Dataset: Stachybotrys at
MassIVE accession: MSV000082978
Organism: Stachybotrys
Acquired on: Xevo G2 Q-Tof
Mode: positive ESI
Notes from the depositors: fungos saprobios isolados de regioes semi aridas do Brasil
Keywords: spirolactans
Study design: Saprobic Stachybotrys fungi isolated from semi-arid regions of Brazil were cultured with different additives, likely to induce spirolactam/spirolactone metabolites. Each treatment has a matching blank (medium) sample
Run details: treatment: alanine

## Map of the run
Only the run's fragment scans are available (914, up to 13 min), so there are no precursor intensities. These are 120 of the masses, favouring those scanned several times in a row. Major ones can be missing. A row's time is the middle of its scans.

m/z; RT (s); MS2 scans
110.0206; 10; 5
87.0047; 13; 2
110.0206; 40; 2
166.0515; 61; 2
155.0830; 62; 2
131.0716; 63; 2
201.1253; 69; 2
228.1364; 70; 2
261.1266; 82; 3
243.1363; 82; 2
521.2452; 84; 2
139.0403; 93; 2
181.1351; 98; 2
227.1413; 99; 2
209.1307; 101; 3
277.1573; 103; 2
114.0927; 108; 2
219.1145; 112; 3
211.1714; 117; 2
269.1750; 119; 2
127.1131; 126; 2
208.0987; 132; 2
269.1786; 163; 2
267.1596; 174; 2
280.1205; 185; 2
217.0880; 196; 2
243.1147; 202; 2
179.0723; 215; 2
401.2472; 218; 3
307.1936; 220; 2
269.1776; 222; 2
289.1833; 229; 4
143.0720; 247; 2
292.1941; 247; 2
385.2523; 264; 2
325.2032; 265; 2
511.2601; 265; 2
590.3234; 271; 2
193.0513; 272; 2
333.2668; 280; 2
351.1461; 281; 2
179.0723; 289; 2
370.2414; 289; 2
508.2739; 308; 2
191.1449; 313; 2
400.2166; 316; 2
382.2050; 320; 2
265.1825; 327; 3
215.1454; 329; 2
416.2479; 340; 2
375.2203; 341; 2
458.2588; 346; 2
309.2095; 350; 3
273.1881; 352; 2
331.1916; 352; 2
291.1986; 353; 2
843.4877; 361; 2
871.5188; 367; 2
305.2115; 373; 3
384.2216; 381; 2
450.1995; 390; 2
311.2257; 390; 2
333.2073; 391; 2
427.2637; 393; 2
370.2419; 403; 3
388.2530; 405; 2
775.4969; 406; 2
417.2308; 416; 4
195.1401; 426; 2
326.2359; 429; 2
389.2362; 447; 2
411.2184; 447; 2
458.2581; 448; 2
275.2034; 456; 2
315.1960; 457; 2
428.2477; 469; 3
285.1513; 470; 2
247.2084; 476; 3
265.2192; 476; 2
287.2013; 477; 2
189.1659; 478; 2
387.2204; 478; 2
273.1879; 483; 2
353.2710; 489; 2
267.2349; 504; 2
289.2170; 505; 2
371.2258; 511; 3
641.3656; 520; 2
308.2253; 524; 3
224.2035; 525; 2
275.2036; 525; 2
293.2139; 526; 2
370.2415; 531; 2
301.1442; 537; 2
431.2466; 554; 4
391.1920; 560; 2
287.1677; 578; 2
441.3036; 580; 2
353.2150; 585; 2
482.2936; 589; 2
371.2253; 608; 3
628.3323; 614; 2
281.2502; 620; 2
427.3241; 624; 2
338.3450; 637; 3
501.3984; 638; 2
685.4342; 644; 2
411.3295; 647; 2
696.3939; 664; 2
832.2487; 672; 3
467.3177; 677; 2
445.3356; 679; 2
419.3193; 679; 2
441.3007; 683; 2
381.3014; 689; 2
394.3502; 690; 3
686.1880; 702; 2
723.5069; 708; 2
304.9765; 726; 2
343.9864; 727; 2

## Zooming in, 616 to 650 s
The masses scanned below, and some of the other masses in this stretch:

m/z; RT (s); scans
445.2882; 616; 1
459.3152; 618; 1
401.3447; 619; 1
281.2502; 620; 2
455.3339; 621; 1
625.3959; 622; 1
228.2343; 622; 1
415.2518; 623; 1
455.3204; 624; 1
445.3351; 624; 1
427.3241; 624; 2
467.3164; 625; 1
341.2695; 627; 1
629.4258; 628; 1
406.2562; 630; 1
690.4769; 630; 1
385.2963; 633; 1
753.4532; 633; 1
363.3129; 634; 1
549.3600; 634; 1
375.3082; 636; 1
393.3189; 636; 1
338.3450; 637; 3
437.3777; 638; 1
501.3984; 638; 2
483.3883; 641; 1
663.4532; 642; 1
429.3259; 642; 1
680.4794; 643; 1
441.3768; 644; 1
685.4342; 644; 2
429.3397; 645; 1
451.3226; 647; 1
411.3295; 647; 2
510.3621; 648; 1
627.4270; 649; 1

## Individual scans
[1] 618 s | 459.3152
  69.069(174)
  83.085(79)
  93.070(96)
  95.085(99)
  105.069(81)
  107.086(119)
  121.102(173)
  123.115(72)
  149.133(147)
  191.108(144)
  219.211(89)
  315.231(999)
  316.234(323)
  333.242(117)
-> C28H43O5+; most likely C28H42O5 as [M+H]+. No structure assigned. Estimated probability 0.93. Likely class: Prenol lipids.
Peak formulas, by exact mass: 69.069 C5H9+; 83.085 C6H11+; 93.070 C7H9+; 95.085 C7H11+; 105.069 C8H9+; 107.086 C8H11+; 123.115 C9H15+; 149.133 C11H17+; 219.211 C16H27+; 315.231 C21H31O2+; 333.242 C21H33O3+
Structure candidates for C28H42O5 [M+H]+, most likely first: 41% Chaxine B, CC(C)C(C)C=CC(C)C1CCC2C(=CC(=O)OC3(C)CCC(O)CC3=O)C(=O)CCC21C; 16% CC(C)C(C)C=CC(C)C1CCC2C(=CC(=O)OC3CCC(C)(O)C(=O)C3)C(=O)CCC21C; 43% not listed

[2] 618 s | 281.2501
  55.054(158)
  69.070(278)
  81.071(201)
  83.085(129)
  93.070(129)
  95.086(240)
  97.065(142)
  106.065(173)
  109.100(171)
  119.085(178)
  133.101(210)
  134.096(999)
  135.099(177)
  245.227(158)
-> Composition C18H33O2+; not identified further.

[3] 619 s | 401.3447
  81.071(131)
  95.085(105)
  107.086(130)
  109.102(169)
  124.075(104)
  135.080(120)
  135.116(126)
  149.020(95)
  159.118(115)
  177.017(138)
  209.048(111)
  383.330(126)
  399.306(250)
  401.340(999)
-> Composition C27H45O2+; not identified further.

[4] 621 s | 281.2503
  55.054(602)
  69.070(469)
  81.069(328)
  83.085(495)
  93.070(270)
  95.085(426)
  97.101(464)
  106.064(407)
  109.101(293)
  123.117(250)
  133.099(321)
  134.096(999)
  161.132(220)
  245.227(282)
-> Composition C18H33O2+; not identified further. Estimated probability 1.00. Likely class: Fatty Acyls.
Peak formulas, by exact mass: 55.054 C4H7+; 69.070 C5H9+; 81.069 C6H9+; 83.085 C6H11+; 93.070 C7H9+; 95.085 C7H11+; 97.101 C7H13+; 109.101 C8H13+; 123.117 C9H15+; 245.227 C18H29+ (2 H2O lost)

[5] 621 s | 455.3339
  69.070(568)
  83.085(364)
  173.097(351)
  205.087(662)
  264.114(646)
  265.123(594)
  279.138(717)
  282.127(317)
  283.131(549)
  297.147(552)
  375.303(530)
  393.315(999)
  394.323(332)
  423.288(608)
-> Fragments with one fitting formula: 83.085 C6H11+, 69.070 C5H9+.

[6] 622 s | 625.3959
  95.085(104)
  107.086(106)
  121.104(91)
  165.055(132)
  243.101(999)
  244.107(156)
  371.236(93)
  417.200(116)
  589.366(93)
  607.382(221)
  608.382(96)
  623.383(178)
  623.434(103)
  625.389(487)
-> Fragments with one fitting formula: 107.086 C8H11+, 95.085 C7H11+. Ranked ion formulas (unconfirmed): C38H57O5S+ 0.13.

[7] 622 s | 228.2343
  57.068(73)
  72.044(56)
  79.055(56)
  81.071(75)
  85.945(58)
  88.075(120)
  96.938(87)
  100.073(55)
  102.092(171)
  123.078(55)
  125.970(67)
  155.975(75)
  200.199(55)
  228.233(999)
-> C14H30NO+; most likely C14H29NO as [M+H]+. No structure assigned.

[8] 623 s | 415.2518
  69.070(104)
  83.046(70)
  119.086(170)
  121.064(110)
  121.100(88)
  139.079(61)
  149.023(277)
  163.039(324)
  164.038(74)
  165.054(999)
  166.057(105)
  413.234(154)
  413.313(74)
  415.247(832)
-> C25H35O5+; most likely C25H34O5 as [M+H]+. No structure assigned. Estimated probability 0.74.
Peak formulas, by exact mass: 69.070 C5H9+; 119.086 C9H11+; 121.064 C8H9O+; 121.100 C9H13+; 149.023 C8H5O3+; 163.039 C9H7O3+; 165.054 C9H9O3+; 415.247 C25H35O5+ precursor

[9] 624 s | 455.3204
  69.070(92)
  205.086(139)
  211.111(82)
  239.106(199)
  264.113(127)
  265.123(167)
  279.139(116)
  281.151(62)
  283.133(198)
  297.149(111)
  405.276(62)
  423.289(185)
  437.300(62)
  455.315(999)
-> Tentative composition C29H43O4+. Estimated probability 0.78.
Peak formulas, by exact mass: 69.070 C5H9+; 205.086 C12H13O3+; 211.111 C15H15O+; 239.106 C16H15O2+; 281.151 C19H21O2+; 283.133 C18H19O3+; 297.149 C19H21O3+; 405.276 C28H37O2+; 423.289 C28H39O3+ (CH4O lost); 455.315 C29H43O4+ precursor

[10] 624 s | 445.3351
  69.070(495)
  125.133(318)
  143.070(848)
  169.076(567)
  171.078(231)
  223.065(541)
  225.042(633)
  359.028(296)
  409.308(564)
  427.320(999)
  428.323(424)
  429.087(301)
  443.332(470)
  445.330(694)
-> Tentative composition C28H45O4+. Estimated probability 0.88.
Peak formulas, by exact mass: 69.070 C5H9+; 125.133 C9H17+; 143.070 C7H11O3+; 409.308 C28H41O2+ (2 H2O lost); 427.320 C28H43O3+ (H2O lost); 445.330 C28H45O4+ precursor

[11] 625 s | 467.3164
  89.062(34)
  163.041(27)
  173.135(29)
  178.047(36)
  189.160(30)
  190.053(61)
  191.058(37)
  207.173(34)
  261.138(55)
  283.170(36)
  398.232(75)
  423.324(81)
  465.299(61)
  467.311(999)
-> Tentative composition C28H44NaO4+. This ion alone may not settle the call.

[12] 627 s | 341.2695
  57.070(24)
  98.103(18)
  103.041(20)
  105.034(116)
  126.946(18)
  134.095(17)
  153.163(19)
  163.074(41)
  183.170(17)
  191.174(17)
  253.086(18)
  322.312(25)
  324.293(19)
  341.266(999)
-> Tentative composition C18H38NaO4+. This ion alone may not settle the call.

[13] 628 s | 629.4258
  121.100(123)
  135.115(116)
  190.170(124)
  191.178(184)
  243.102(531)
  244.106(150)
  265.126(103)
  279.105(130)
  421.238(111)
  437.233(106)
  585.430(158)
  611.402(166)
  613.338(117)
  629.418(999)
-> Mass differences fit CO2 to 585.430.

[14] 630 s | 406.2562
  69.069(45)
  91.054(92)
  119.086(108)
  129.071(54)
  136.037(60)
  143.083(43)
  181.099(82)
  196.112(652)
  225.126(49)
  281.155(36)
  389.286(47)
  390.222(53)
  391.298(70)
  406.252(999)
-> C30H32N+; most likely C30H31N as [M+H]+. No structure assigned. Estimated probability 0.83.
Peak formulas, by exact mass: 69.069 C5H9+; 91.054 C7H7+; 119.086 C9H11+; 129.071 C10H9+; 196.112 C14H14N+; 390.222 C29H28N+ (CH4 lost); 406.252 C30H32N+ precursor
Structure candidates for C30H31N [M+H]+, most likely first: 31% diAMS, CC(C)(c1ccccc1)c1ccc(Nc2ccc(C(C)(C)c3ccccc3)cc2)cc1; 69% not listed

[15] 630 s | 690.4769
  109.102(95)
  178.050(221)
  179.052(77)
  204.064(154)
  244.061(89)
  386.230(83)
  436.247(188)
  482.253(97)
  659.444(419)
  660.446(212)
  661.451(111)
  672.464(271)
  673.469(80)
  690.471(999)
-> Fragments with one fitting formula: 109.102 C8H13+.

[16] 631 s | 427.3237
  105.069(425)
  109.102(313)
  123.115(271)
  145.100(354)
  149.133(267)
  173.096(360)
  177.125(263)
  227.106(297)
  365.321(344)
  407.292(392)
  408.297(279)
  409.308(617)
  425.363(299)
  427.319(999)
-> Tentative composition C28H43O3+. Estimated probability 0.82.
Peak formulas, by exact mass: 105.069 C8H9+; 109.102 C8H13+; 145.100 C11H13+; 149.133 C11H17+; 173.096 C12H13O+; 227.106 C15H15O2+; 365.321 C27H41+ (CH2O3 lost); 409.308 C28H41O2+ (H2O lost); 427.319 C28H43O3+ precursor

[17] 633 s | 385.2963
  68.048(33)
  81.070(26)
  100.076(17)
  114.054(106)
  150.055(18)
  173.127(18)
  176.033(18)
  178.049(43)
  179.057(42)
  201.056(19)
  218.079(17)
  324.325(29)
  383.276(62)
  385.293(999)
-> Tentative composition C20H42NaO5+. This ion alone may not settle the call.

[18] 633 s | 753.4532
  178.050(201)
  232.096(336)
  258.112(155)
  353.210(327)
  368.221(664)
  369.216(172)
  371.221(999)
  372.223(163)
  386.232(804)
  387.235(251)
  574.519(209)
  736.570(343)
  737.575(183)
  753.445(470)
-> No confident match or formula.

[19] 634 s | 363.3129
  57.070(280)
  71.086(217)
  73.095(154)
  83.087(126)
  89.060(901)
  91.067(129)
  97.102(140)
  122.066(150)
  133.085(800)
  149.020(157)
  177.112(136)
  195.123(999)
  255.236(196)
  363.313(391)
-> C20H43O5+; most likely C20H42O5 as [M+H]+. No structure assigned. Estimated probability 0.82. Likely class: Organooxygen compounds.
Peak formulas, by exact mass: 57.070 C4H9+; 71.086 C5H11+; 97.102 C7H13+; 195.123 C8H19O5+; 363.313 C20H43O5+ precursor
Structure candidates for C20H42O5 [M+H]+, most likely first: 38% 3,6,9,12-Tetraoxatetracosan-1-ol, CCCCCCCCCCCCOCCOCCOCCOCCO; 3% 2-[2-[2-[2-(2-methylundecoxy)ethoxy]ethoxy]ethoxy]ethanol, CCCCCCCCCC(C)COCCOCCOCCOCCO; 59% not listed

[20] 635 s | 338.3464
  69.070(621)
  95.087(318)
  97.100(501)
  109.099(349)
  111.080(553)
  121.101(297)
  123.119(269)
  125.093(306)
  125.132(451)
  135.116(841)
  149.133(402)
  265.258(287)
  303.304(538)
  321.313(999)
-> Likely the lipid FA 22:1 amide (C22H43NO, [M+H]+). Estimated probability 0.90.
Peak formulas, by exact mass: 69.070 C5H9+; 97.100 C7H13+; 111.080 C7H11O+; 121.101 C9H13+; 125.132 C9H17+; 135.116 C10H15+; 303.304 C22H39+ (H2O + NH3 lost); 321.313 C22H41O+ (NH3 lost)

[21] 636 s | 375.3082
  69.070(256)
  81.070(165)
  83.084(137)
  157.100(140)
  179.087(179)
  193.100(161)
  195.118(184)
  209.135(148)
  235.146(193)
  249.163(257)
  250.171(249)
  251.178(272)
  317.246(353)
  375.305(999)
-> Composition C28H39+; not identified further. This scan alone may not settle the call. Estimated probability 0.96.
Peak formulas, by exact mass: 69.070 C5H9+; 81.070 C6H9+; 157.100 C12H13+; 193.100 C15H13+; 195.118 C15H15+; 235.146 C18H19+; 249.163 C19H21+; 250.171 C19H22+•; 251.178 C19H23+; 375.305 C28H39+ precursor

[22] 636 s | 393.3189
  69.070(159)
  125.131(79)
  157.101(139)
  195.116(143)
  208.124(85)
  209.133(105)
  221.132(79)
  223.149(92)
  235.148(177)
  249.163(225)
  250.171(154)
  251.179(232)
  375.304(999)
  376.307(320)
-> C28H41O+; most likely C28H40O as [M+H]+. No structure assigned. Estimated probability 0.76.
Peak formulas, by exact mass: 69.070 C5H9+; 125.131 C9H17+; 157.101 C12H13+; 195.116 C15H15+; 209.133 C16H17+; 221.132 C17H17+; 223.149 C17H19+; 235.148 C18H19+; 249.163 C19H21+; 250.171 C19H22+•; 251.179 C19H23+; 375.304 C28H39+ (H2O lost)

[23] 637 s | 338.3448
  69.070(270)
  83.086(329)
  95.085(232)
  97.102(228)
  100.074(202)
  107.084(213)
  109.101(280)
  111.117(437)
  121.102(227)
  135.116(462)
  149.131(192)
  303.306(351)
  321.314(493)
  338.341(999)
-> Lipid FA 22:1 amide (C22H43NO, [M+H]+); chains and positions are not fixed. Estimated probability 0.93.
Peak formulas, by exact mass: 69.070 C5H9+; 83.086 C6H11+; 95.085 C7H11+; 97.102 C7H13+; 109.101 C8H13+; 111.117 C8H15+; 121.102 C9H13+; 135.116 C10H15+; 149.131 C11H17+; 321.314 C22H41O+ (NH3 lost); 338.341 C22H44NO+ precursor

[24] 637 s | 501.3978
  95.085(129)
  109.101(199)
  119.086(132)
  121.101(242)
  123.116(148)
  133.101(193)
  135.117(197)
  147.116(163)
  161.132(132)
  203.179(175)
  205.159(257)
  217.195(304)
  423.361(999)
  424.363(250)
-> Composition C32H53O4+; not identified further. Estimated probability 1.00. Likely class: Prenol lipids.
Peak formulas, by exact mass: 95.085 C7H11+; 109.101 C8H13+; 119.086 C9H11+; 121.101 C9H13+; 123.116 C9H15+; 133.101 C10H13+; 135.117 C10H15+; 147.116 C11H15+; 161.132 C12H17+; 203.179 C15H23+; 205.159 C14H21O+; 217.195 C16H25+; 423.361 C30H47O+ (C2H6O3 lost)

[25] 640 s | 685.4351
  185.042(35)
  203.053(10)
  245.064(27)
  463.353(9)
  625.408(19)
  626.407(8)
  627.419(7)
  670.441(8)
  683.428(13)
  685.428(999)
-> Tentative composition C38H62NaO9+. Estimated probability 0.78.
Peak formulas, by exact mass: 185.042 C6H10NaO5+; 203.053 C6H12NaO6+; 627.419 C36H60NaO7+ (C2H2O2 lost); 685.428 C38H62NaO9+ precursor
Structure candidates for C38H62O9 [M+Na]+, most likely first: 15% CC(=O)OC1CCC2(C)C(CCC3(C)C2CCC2C4C(C(C)C)CCC4(C(=O)OC4OC(CO)C(O)C(O)C4O)CCC23C)C1(C)C; 85% not listed

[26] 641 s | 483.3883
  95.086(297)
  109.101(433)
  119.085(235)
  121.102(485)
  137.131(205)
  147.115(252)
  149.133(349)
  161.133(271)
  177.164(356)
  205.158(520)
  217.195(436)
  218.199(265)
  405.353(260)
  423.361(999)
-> Composition C32H51O3+; not identified further. Estimated probability 1.00.
Peak formulas, by exact mass: 95.086 C7H11+; 109.101 C8H13+; 119.085 C9H11+; 149.133 C11H17+; 161.133 C12H17+; 177.164 C13H21+; 205.158 C14H21O+; 217.195 C16H25+; 405.353 C30H45+ (C2H6O3 lost); 423.361 C30H47O+ (C2H4O2 lost)

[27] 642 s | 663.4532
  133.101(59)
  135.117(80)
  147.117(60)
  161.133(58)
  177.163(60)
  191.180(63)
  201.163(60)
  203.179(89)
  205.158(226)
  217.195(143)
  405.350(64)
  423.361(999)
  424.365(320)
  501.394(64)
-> Composition C38H63O9+; not identified further. Estimated probability 0.97. Likely class: Prenol lipids.
Peak formulas, by exact mass: 133.101 C10H13+; 135.117 C10H15+; 147.117 C11H15+; 161.133 C12H17+; 177.163 C13H21+; 191.180 C14H23+; 201.163 C15H21+; 203.179 C15H23+; 205.158 C14H21O+; 217.195 C16H25+; 405.350 C30H45+; 423.361 C30H47O+; 501.394 C32H53O4+

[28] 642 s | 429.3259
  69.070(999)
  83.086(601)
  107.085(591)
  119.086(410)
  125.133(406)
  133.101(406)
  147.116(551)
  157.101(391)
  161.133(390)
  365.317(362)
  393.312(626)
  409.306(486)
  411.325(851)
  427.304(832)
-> Fragments with one fitting formula: 161.133 C12H17+, 157.101 C12H13+, 147.116 C11H15+, 133.101 C10H13+, 125.133 C9H17+, 119.086 C9H11+, 107.085 C8H11+, 83.086 C6H11+, 69.070 C5H9+.

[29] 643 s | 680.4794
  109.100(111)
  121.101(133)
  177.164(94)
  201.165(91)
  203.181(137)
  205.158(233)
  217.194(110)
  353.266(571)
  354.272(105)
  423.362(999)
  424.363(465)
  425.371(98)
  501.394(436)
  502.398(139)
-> Tentative composition C38H66NO9+. Estimated probability 0.84.
Peak formulas, by exact mass: 109.100 C8H13+; 121.101 C9H13+; 177.164 C13H21+; 205.158 C14H21O+; 217.194 C16H25+; 353.266 C21H37O4+; 423.362 C30H47O+; 501.394 C32H53O4+
Structure candidates for C38H62O9 [M+NH4]+, most likely first: 14% C=C(C)C1CCC2(COC(=O)OC)CCC3(C)C(CCC4C5(C)CCC(OC6OC(CO)C(O)C(O)C6O)C(C)(C)C5CCC43C)C12; 8% CC(=O)OC1CCC2(C)C(CCC3(C)C2CCC2C4C(C(C)C)CCC4(C(=O)OC4OC(CO)C(O)C(O)C4O)CCC23C)C1(C)C; 5% C=C(C)C1CCC2(CO)CCC3(C)C(CCC4C5(C)CCC(OC6OC(CO)C(O)C(O)C6O)C(C)(C(=O)OCC)C5CCC43C)C12; 73% not listed

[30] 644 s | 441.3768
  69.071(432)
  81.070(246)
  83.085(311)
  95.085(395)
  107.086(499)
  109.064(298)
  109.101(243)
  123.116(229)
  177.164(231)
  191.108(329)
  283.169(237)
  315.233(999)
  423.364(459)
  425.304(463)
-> C30H49O2+; most likely C30H48O2 as [M+H]+. No structure assigned. Estimated probability 0.84.
Peak formulas, by exact mass: 69.071 C5H9+; 81.070 C6H9+; 83.085 C6H11+; 95.085 C7H11+; 107.086 C8H11+; 109.064 C7H9O+; 109.101 C8H13+; 123.116 C9H15+; 177.164 C13H21+; 315.233 C21H31O2+; 423.364 C30H47O+ (H2O lost)
Structure candidates for C30H48O2 [M+H]+, most likely first: 6% CC(C)C(C)C1(C)CC1C(C)C1CCC2C3C(C=O)=C4CC(O)CCC4(C)C3CCC12C; 5% 5alpha-Ergosta-7,22-dien-3beta-ol acetate, CC(=O)OC1CCC2(C)C(CC=C3C2CCC2(C)C3CCC2C(C)C=CC(C)C(C)C)C1; 89% not listed

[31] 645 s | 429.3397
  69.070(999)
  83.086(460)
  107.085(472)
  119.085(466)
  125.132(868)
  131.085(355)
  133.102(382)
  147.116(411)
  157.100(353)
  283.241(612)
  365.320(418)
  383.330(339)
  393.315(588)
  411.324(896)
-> Composition C28H45O3+; not identified further. Estimated probability 1.00.
Peak formulas, by exact mass: 69.070 C5H9+; 83.086 C6H11+; 107.085 C8H11+; 119.085 C9H11+; 125.132 C9H17+; 131.085 C10H11+; 133.102 C10H13+; 147.116 C11H15+; 157.100 C12H13+; 283.241 C21H31+; 365.320 C27H41+ (CH2O2 + H2O lost); 383.330 C27H43O+ (CH2O2 lost); 393.315 C28H41O+ (2 H2O lost); 411.324 C28H43O2+ (H2O lost)
Structure candidates for C28H44O3 [M+H]+, most likely first: 6% Ergosterol peroxide, CC(C)C(C)C=CC(C)C1CCC2C1(C)CCC1C23C=CC2(CC(O)CCC12C)OO3; 5% 3beta,5alpha-dihydroxyergosta-7,22-dien-6-one, CC(C)C(C)C=CC(C)C1CCC2C3=CC(=O)C4(O)CC(O)CCC4(C)C3CCC21C; 89% not listed

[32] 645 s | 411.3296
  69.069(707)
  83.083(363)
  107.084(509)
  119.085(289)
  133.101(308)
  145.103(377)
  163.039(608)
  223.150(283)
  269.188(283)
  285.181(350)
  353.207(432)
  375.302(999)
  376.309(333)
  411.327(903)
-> Composition C28H43O2+; not identified further.

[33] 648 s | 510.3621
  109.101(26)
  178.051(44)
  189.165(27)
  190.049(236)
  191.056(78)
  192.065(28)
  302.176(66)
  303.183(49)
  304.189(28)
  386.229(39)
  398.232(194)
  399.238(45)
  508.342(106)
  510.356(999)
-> Fragments with one fitting formula: 109.101 C8H13+.

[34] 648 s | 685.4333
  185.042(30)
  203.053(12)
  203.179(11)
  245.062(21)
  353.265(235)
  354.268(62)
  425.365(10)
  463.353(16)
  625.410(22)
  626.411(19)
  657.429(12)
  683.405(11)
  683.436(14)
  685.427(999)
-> Tentative composition C38H62NaO9+. This scan alone may not settle the call. Estimated probability 0.75.
Peak formulas, by exact mass: 185.042 C6H10NaO5+; 203.053 C6H12NaO6+; 203.179 C15H23+; 245.062 C8H14NaO7+; 353.265 C19H38NaO4+; 463.353 C30H48NaO2+; 657.429 C37H62NaO8+ (CO lost); 685.427 C38H62NaO9+ precursor

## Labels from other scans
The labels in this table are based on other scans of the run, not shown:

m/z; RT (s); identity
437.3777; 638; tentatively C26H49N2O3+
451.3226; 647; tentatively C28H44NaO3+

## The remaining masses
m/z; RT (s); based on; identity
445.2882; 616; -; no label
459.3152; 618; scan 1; probably C28H42O5 [M+H]+
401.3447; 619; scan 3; probably C27H45O2+
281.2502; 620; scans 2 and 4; probably C18H33O2+
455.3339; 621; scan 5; no label
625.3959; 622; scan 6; no label
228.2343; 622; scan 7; probably C14H29NO [M+H]+
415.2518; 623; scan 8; probably C25H34O5 [M+H]+
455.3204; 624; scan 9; tentatively C29H43O4+
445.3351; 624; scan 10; tentatively C28H45O4+
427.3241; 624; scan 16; tentatively C28H43O3+
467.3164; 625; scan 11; tentatively C28H44NaO4+
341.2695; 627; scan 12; tentatively C18H38NaO4+
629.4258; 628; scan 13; no label
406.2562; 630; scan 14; probably C30H31N [M+H]+
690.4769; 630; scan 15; no label
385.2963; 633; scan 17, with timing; probably [M+Na]+ of the molecule that gives 363.3129 (C20H42O5)
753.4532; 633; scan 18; no label
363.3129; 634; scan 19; probably C20H42O5 [M+H]+
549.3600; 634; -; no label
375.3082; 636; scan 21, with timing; probably [M+H-H2O]+ of the molecule that gives 393.3189 (C28H40O)
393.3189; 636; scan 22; probably C28H40O [M+H]+
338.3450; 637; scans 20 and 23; likely FA 22:1 amide, C22H43NO [M+H]+, usually a lab contaminant
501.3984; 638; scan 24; C32H53O4+
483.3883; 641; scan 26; C32H51O3+
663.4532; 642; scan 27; C38H63O9+
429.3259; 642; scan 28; no label
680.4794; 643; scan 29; tentatively C38H66NO9+
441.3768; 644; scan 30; probably C30H48O2 [M+H]+
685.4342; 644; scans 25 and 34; tentatively C38H62NaO9+
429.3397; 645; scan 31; C28H45O3+
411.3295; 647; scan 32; probably C28H43O2+
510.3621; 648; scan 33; no label
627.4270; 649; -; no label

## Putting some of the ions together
- At 634 s, 2 masses probably come from one molecule, C20H42O5: 363.3129 [M+H]+ and 385.2963 [M+Na]+.
- At 636 s, 2 masses probably come from one molecule, C28H40O: 393.3189 [M+H]+ and 375.3082 [M+H-H2O]+.